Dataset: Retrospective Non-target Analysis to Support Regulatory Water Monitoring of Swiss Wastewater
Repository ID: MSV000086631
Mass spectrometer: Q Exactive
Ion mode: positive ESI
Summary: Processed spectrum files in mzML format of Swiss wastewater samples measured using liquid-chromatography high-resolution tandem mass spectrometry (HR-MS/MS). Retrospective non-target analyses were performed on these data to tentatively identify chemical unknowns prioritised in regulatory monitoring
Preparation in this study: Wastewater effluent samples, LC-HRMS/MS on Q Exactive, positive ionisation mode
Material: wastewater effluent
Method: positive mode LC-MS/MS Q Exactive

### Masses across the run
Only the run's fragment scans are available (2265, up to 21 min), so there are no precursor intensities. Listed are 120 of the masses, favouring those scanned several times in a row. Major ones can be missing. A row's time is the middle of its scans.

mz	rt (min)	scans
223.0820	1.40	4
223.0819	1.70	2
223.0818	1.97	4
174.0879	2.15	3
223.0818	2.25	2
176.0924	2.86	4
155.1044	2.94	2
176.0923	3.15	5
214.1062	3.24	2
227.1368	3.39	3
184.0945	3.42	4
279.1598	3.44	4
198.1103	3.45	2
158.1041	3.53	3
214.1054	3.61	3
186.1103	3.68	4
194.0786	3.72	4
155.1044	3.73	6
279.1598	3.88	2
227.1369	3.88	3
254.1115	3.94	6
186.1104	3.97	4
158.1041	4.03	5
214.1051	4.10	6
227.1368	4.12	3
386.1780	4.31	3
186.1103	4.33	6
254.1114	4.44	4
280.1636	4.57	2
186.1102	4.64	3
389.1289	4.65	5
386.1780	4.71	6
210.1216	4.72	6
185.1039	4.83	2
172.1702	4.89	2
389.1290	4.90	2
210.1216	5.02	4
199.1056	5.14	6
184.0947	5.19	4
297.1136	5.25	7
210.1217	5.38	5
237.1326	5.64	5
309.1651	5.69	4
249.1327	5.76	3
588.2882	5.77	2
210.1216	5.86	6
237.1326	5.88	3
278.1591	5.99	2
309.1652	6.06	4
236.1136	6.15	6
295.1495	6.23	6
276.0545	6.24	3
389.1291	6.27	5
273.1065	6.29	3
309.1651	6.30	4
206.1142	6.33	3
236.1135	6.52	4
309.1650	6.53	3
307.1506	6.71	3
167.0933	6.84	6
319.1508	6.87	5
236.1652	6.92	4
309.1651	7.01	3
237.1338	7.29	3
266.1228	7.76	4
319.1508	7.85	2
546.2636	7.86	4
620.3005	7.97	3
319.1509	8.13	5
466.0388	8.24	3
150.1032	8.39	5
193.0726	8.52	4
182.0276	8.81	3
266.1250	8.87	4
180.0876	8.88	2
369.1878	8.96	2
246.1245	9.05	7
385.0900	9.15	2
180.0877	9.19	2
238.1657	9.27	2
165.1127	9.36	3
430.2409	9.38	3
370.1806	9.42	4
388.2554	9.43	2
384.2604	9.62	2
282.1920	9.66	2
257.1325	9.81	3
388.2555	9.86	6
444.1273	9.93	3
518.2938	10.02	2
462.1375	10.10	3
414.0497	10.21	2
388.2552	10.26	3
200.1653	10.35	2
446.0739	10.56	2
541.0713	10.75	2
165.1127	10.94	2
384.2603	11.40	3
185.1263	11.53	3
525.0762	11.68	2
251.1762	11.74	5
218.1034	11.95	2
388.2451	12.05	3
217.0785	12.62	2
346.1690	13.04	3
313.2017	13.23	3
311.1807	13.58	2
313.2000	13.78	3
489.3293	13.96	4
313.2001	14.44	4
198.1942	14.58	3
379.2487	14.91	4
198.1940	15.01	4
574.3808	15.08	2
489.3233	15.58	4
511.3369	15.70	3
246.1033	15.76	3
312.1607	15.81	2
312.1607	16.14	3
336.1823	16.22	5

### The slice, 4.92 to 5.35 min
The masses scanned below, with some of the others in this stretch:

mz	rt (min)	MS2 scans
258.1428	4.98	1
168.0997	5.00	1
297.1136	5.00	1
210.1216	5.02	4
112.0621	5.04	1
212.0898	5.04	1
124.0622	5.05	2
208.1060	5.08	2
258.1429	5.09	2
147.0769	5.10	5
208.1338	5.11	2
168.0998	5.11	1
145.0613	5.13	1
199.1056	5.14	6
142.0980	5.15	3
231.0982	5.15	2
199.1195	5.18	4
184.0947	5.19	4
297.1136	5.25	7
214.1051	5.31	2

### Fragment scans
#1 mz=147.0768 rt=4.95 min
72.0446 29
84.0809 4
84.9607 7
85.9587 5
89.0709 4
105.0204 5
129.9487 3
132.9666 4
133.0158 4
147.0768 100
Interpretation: Ion C5H11N2O3+, likely [M+H]+ of C5H10N2O3; structure open.
Peaks: 72.0446 = C3H6NO+ loss of C2H5NO2; 89.0709 = C3H9N2O+ loss of C2H2O2; 147.0768 = C5H11N2O3+ (precursor)

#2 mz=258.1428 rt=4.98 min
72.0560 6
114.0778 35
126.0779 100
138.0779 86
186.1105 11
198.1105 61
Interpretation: Best ion formula, uncertain: C7H16N9O2+.
Peaks: 138.0779 = C5H8N5+ loss of C2H8N4O2

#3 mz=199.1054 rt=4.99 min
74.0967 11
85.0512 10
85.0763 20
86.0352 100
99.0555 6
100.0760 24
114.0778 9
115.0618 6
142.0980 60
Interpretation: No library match. No confident formula. Low-mass fragments fit 142.0980 C6H12N3O+, 100.0760 C5H10NO+, 85.0763 C4H9N2+, 74.0967 C4H12N+.

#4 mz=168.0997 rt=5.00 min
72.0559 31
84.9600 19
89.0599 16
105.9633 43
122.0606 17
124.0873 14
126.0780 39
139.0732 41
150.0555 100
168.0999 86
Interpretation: Best ion formula, uncertain: C5H10N7+. The call may need more than this one scan.

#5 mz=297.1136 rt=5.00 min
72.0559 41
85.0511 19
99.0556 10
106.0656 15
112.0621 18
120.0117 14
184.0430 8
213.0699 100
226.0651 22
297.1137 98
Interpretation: Ion C11H17N6O2S+, likely [M+H]+ of C11H16N6O2S; structure open.
Peaks: 99.0556 = C4H7N2O+ loss of C7H10N4OS; 106.0656 = C7H8N+ loss of C4H9N5O2S; 120.0117 = C3H6NO2S+ loss of C8H11N5; 184.0430 = C8H10NO2S+ loss of C3H7N5; 213.0699 = C9H13N2O2S+ loss of C2H4N4; 226.0651 = C9H12N3O2S+ loss of C2H5N3; 297.1137 = C11H17N6O2S+ (precursor)
Chance of each structure for C11H16N6O2S [M+H]+: NC1=NCN(CCS(=O)(=O)Nc2ccccc2)C(N)=N1 (in silico) (0.11); none of these (0.89)

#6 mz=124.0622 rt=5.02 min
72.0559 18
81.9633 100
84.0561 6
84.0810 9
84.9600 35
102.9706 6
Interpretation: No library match. No confident formula.

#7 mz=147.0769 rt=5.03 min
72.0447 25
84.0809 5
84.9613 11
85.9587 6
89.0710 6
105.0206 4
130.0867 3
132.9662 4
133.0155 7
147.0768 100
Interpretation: Ion C5H11N2O3+, likely [M+H]+ of C5H10N2O3; structure open.

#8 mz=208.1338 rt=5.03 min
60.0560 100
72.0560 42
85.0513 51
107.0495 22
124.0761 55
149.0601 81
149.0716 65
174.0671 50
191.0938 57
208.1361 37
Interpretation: Ion formula C12H18NO2+; adduct and structure open.

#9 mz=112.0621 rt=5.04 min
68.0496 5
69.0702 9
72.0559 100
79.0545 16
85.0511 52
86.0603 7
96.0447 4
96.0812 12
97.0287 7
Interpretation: Ion C3H6N5+, likely [M+H]+ of C3H5N5; structure open.
Chance of each structure for C3H5N5 [M+H]+: 1,3,5-Triazine-2,4-diamine, Nc1ncnc(N)n1 (0.39); none of these (0.61)

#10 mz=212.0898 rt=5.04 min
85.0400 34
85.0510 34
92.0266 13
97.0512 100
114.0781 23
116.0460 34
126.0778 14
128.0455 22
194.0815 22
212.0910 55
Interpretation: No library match. No confident formula. Low-mass fragments fit 97.0512 C3H5N4+.

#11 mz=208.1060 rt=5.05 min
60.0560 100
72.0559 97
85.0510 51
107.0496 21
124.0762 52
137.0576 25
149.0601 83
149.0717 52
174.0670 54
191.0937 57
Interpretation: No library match. No confident formula. Low-mass fragments fit 124.0762 C7H10NO+, 72.0559 C2H6N3+.

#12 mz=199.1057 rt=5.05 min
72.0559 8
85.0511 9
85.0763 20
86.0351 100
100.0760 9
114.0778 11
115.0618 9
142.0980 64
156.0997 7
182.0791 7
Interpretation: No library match. No confident formula. Low-mass fragments fit 142.0980 C6H12N3O+, 100.0760 C5H10NO+, 85.0763 C4H9N2+.

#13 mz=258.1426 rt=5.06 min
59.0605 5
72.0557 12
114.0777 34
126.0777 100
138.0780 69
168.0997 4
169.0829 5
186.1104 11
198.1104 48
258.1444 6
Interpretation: Best ion formula, uncertain: C7H16N9O2+.
Peaks: 59.0605 = C2H7N2+ loss of C5H9N7O2; 138.0780 = C5H8N5+ loss of C2H8N4O2; 258.1444 = C7H16N9O2+ (precursor)

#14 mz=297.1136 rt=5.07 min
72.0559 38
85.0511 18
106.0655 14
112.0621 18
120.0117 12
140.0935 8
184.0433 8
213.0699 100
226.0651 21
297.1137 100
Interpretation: Ion C11H17N6O2S+, likely [M+H]+ of C11H16N6O2S; structure open.
Peaks: 106.0655 = C7H8N+ loss of C4H9N5O2S; 120.0117 = C3H6NO2S+ loss of C8H11N5; 140.0935 = C5H10N5+ loss of C6H7NO2S; 184.0433 = C8H10NO2S+ loss of C3H7N5; 213.0699 = C9H13N2O2S+ loss of C2H4N4; 226.0651 = C9H12N3O2S+ loss of C2H5N3; 297.1137 = C11H17N6O2S+ (precursor)
Chance of each structure for C11H16N6O2S [M+H]+: NC1=NCN(CCS(=O)(=O)Nc2ccccc2)C(N)=N1 (in silico) (0.11); none of these (0.89)

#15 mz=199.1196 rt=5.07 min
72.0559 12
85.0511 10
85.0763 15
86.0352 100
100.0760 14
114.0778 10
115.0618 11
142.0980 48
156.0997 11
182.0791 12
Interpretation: Ion C8H15N4O2+, likely [M+H]+ of C8H14N4O2; structure open.
Peaks: 85.0763 = C4H9N2+ loss of C4H6N2O2; 100.0760 = C5H10NO+ loss of C3H5N3O; 142.0980 = C6H12N3O+ loss of C2H3NO

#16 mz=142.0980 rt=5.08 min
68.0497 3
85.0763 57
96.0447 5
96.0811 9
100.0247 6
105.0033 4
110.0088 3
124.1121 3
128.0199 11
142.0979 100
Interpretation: Ion C6H12N3O+, likely [M+H]+ of C6H11N3O; structure open.
Peaks: 68.0497 = C4H6N+ loss of C2H6N2O; 85.0763 = C4H9N2+ loss of C2H3NO; 96.0447 = C5H6NO+ loss of CH6N2; 142.0979 = C6H12N3O+ (precursor)

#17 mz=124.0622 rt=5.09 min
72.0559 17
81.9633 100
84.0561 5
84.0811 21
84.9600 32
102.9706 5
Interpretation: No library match. No confident formula.

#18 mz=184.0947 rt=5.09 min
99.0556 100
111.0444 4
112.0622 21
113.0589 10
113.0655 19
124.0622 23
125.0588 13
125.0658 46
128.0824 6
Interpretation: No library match. No confident formula. Low-mass fragments fit 128.0824 C5H10N3O+.

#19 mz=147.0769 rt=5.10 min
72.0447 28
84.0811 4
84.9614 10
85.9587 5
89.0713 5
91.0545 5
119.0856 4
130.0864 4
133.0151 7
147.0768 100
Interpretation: Ion C5H11N2O3+, likely [M+H]+ of C5H10N2O3; structure open.

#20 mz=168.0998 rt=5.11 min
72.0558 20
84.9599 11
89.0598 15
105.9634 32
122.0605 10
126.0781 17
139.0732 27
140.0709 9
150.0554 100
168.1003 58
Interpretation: Best ion formula, uncertain: C5H10N7+. The call may need more than this one scan.

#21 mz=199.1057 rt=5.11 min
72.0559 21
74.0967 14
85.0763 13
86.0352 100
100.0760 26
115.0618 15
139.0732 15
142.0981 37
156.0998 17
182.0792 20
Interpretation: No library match. No confident formula. Losses from the precursor: NH3 to 182.0792, HNCO to 156.0998. Low-mass fragments fit 142.0981 C6H12N3O+, 100.0760 C5H10NO+, 85.0763 C4H9N2+, 74.0967 C4H12N+.

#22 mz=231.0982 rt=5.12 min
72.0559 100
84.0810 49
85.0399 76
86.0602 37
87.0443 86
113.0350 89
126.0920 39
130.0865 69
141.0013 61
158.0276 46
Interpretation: Ion formula C9H15N2O5+; adduct and structure open.
Peaks: 84.0810 = C5H10N+ loss of C4H5NO5; 85.0399 = C3H5N2O+ loss of C6H10O4; 86.0602 = C4H8NO+ loss of C5H7NO4; 87.0443 = C4H7O2+ loss of C5H8N2O3; 113.0350 = C4H5N2O2+ loss of C5H10O3; 126.0920 = C7H12NO+ loss of C2H3NO4; 130.0865 = C6H12NO2+ loss of C3H3NO3

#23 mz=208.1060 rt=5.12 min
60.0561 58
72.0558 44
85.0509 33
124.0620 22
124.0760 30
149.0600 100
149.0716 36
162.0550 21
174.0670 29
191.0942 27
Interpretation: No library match. No confident formula. Low-mass fragments fit 124.0760 C7H10NO+, 72.0558 C2H6N3+.

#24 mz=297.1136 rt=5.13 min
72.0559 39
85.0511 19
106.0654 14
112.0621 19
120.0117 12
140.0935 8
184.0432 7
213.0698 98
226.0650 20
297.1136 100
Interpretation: Ion C11H17N6O2S+, likely [M+H]+ of C11H16N6O2S; structure open.
Peaks: 106.0654 = C7H8N+ loss of C4H9N5O2S; 120.0117 = C3H6NO2S+ loss of C8H11N5; 140.0935 = C5H10N5+ loss of C6H7NO2S; 184.0432 = C8H10NO2S+ loss of C3H7N5; 213.0698 = C9H13N2O2S+ loss of C2H4N4; 226.0650 = C9H12N3O2S+ loss of C2H5N3; 297.1136 = C11H17N6O2S+ (precursor)
Chance of each structure for C11H16N6O2S [M+H]+: NC1=NCN(CCS(=O)(=O)Nc2ccccc2)C(N)=N1 (in silico) (0.11); none of these (0.89)

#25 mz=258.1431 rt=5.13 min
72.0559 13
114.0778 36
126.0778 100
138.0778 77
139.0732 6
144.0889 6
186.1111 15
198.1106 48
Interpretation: Best ion formula, uncertain: C7H16N9O2+.
Peaks: 138.0778 = C5H8N5+ loss of C2H8N4O2

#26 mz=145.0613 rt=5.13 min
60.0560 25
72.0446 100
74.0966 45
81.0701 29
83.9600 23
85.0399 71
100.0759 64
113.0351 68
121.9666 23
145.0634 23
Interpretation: Ion C5H9N2O3+, likely [M+H]+ of C5H8N2O3; structure open.

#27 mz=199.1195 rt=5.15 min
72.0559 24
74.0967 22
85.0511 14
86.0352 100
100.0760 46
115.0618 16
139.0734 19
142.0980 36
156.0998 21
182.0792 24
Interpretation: Ion C8H15N4O2+, likely [M+H]+ of C8H14N4O2; structure open.
Peaks: 74.0967 = C4H12N+ loss of C4H3N3O2; 100.0760 = C5H10NO+ loss of C3H5N3O; 142.0980 = C6H12N3O+ loss of C2H3NO

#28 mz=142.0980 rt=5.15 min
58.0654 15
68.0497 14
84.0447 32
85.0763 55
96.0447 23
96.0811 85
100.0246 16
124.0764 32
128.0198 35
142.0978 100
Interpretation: Ion C6H12N3O+, likely [M+H]+ of C6H11N3O; structure open.

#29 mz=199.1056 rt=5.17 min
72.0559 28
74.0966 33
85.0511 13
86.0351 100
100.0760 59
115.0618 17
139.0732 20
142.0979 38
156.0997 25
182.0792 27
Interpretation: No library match. No confident formula. Losses from the precursor: NH3 to 182.0792, HNCO to 156.0997. Low-mass fragments fit 142.0979 C6H12N3O+, 100.0760 C5H10NO+, 74.0966 C4H12N+.

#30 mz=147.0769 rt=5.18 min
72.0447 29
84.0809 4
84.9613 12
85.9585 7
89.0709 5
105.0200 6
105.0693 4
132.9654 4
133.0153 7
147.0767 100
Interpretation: Ion C5H11N2O3+, likely [M+H]+ of C5H10N2O3; structure open.

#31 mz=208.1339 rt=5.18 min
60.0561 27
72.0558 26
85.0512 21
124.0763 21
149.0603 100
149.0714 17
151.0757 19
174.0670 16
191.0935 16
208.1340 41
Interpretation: Ion formula C12H18NO2+; adduct and structure open.

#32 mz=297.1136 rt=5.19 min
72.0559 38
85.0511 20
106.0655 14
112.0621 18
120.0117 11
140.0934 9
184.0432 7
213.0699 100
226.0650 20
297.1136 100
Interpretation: Ion C11H17N6O2S+, likely [M+H]+ of C11H16N6O2S; structure open.
Peaks: 106.0655 = C7H8N+ loss of C4H9N5O2S; 120.0117 = C3H6NO2S+ loss of C8H11N5; 140.0934 = C5H10N5+ loss of C6H7NO2S; 184.0432 = C8H10NO2S+ loss of C3H7N5; 213.0699 = C9H13N2O2S+ loss of C2H4N4; 226.0650 = C9H12N3O2S+ loss of C2H5N3; 297.1136 = C11H17N6O2S+ (precursor)
Chance of each structure for C11H16N6O2S [M+H]+: NC1=NCN(CCS(=O)(=O)Nc2ccccc2)C(N)=N1 (in silico) (0.11); none of these (0.89)

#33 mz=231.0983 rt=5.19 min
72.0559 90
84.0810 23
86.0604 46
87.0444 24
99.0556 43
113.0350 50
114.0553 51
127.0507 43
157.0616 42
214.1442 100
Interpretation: Ion formula C9H15N2O5+; adduct and structure open. A better scan would help confirm this.
Peaks: 84.0810 = C5H10N+ loss of C4H5NO5; 86.0604 = C4H8NO+ loss of C5H7NO4; 87.0444 = C4H7O2+ loss of C5H8N2O3; 99.0556 = C4H7N2O+ loss of C5H8O4; 113.0350 = C4H5N2O2+ loss of C5H10O3; 114.0553 = C5H8NO2+ loss of C4H7NO3; 127.0507 = C5H7N2O2+ loss of C4H8O3; 157.0616 = C6H9N2O3+ loss of C3H6O2

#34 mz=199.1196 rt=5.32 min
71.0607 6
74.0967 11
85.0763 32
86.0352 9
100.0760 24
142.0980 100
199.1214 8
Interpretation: [M+H]+ of C8H14N4O2; best candidate, uncertain: Mebicar, CN1C(=O)N(C)C2C1N(C)C(=O)N2C. Class: Azolidines.
Peaks: 71.0607 = C3H7N2+ loss of C5H8N2O2; 74.0967 = C4H12N+ loss of C4H3N3O2; 85.0763 = C4H9N2+ loss of C4H6N2O2; 100.0760 = C5H10NO+ loss of C3H5N3O; 142.0980 = C6H12N3O+ loss of C2H3NO; 199.1214 = C8H15N4O2+ (precursor)
Chance of each structure for C8H14N4O2 [M+H]+: Mebicar, CN1C(=O)N(C)C2C1N(C)C(=O)N2C (0.69); none of these (0.31)

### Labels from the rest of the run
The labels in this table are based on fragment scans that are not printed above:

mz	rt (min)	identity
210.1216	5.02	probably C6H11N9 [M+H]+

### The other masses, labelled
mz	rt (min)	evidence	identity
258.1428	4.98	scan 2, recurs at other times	tentatively C7H16N9O2+ (perhaps background, or a peak's tail)
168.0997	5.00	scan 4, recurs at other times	tentatively C5H10N7+ (perhaps background, or a peak's tail)
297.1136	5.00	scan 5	probably C11H16N6O2S [M+H]+
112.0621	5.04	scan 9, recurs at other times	probably C3H5N5 [M+H]+ (perhaps background, or a peak's tail)
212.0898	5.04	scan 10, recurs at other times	unknown (perhaps background, or a peak's tail)
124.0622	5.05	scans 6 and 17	unknown
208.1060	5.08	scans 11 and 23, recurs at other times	unknown (perhaps background, or a peak's tail)
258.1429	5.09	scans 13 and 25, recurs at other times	tentatively C7H16N9O2+ (perhaps background, or a peak's tail)
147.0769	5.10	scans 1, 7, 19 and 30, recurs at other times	probably C5H10N2O3 [M+H]+ (perhaps background, or a peak's tail)
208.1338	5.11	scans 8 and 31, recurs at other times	probably C12H18NO2+ (perhaps background, or a peak's tail)
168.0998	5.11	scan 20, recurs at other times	tentatively C5H10N7+ (perhaps background, or a peak's tail)
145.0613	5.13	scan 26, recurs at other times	probably C5H8N2O3 [M+H]+ (perhaps background, or a peak's tail)
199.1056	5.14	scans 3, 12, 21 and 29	unknown
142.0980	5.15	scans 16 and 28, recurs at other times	probably C6H11N3O [M+H]+ (perhaps background, or a peak's tail)
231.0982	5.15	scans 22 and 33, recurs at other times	C9H15N2O5+ (perhaps background, or a peak's tail)
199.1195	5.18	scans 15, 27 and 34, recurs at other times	tentatively Mebicar, C8H14N4O2 [M+H]+ (perhaps background, or a peak's tail)
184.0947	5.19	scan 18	unknown
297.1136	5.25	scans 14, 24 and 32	probably C11H16N6O2S [M+H]+
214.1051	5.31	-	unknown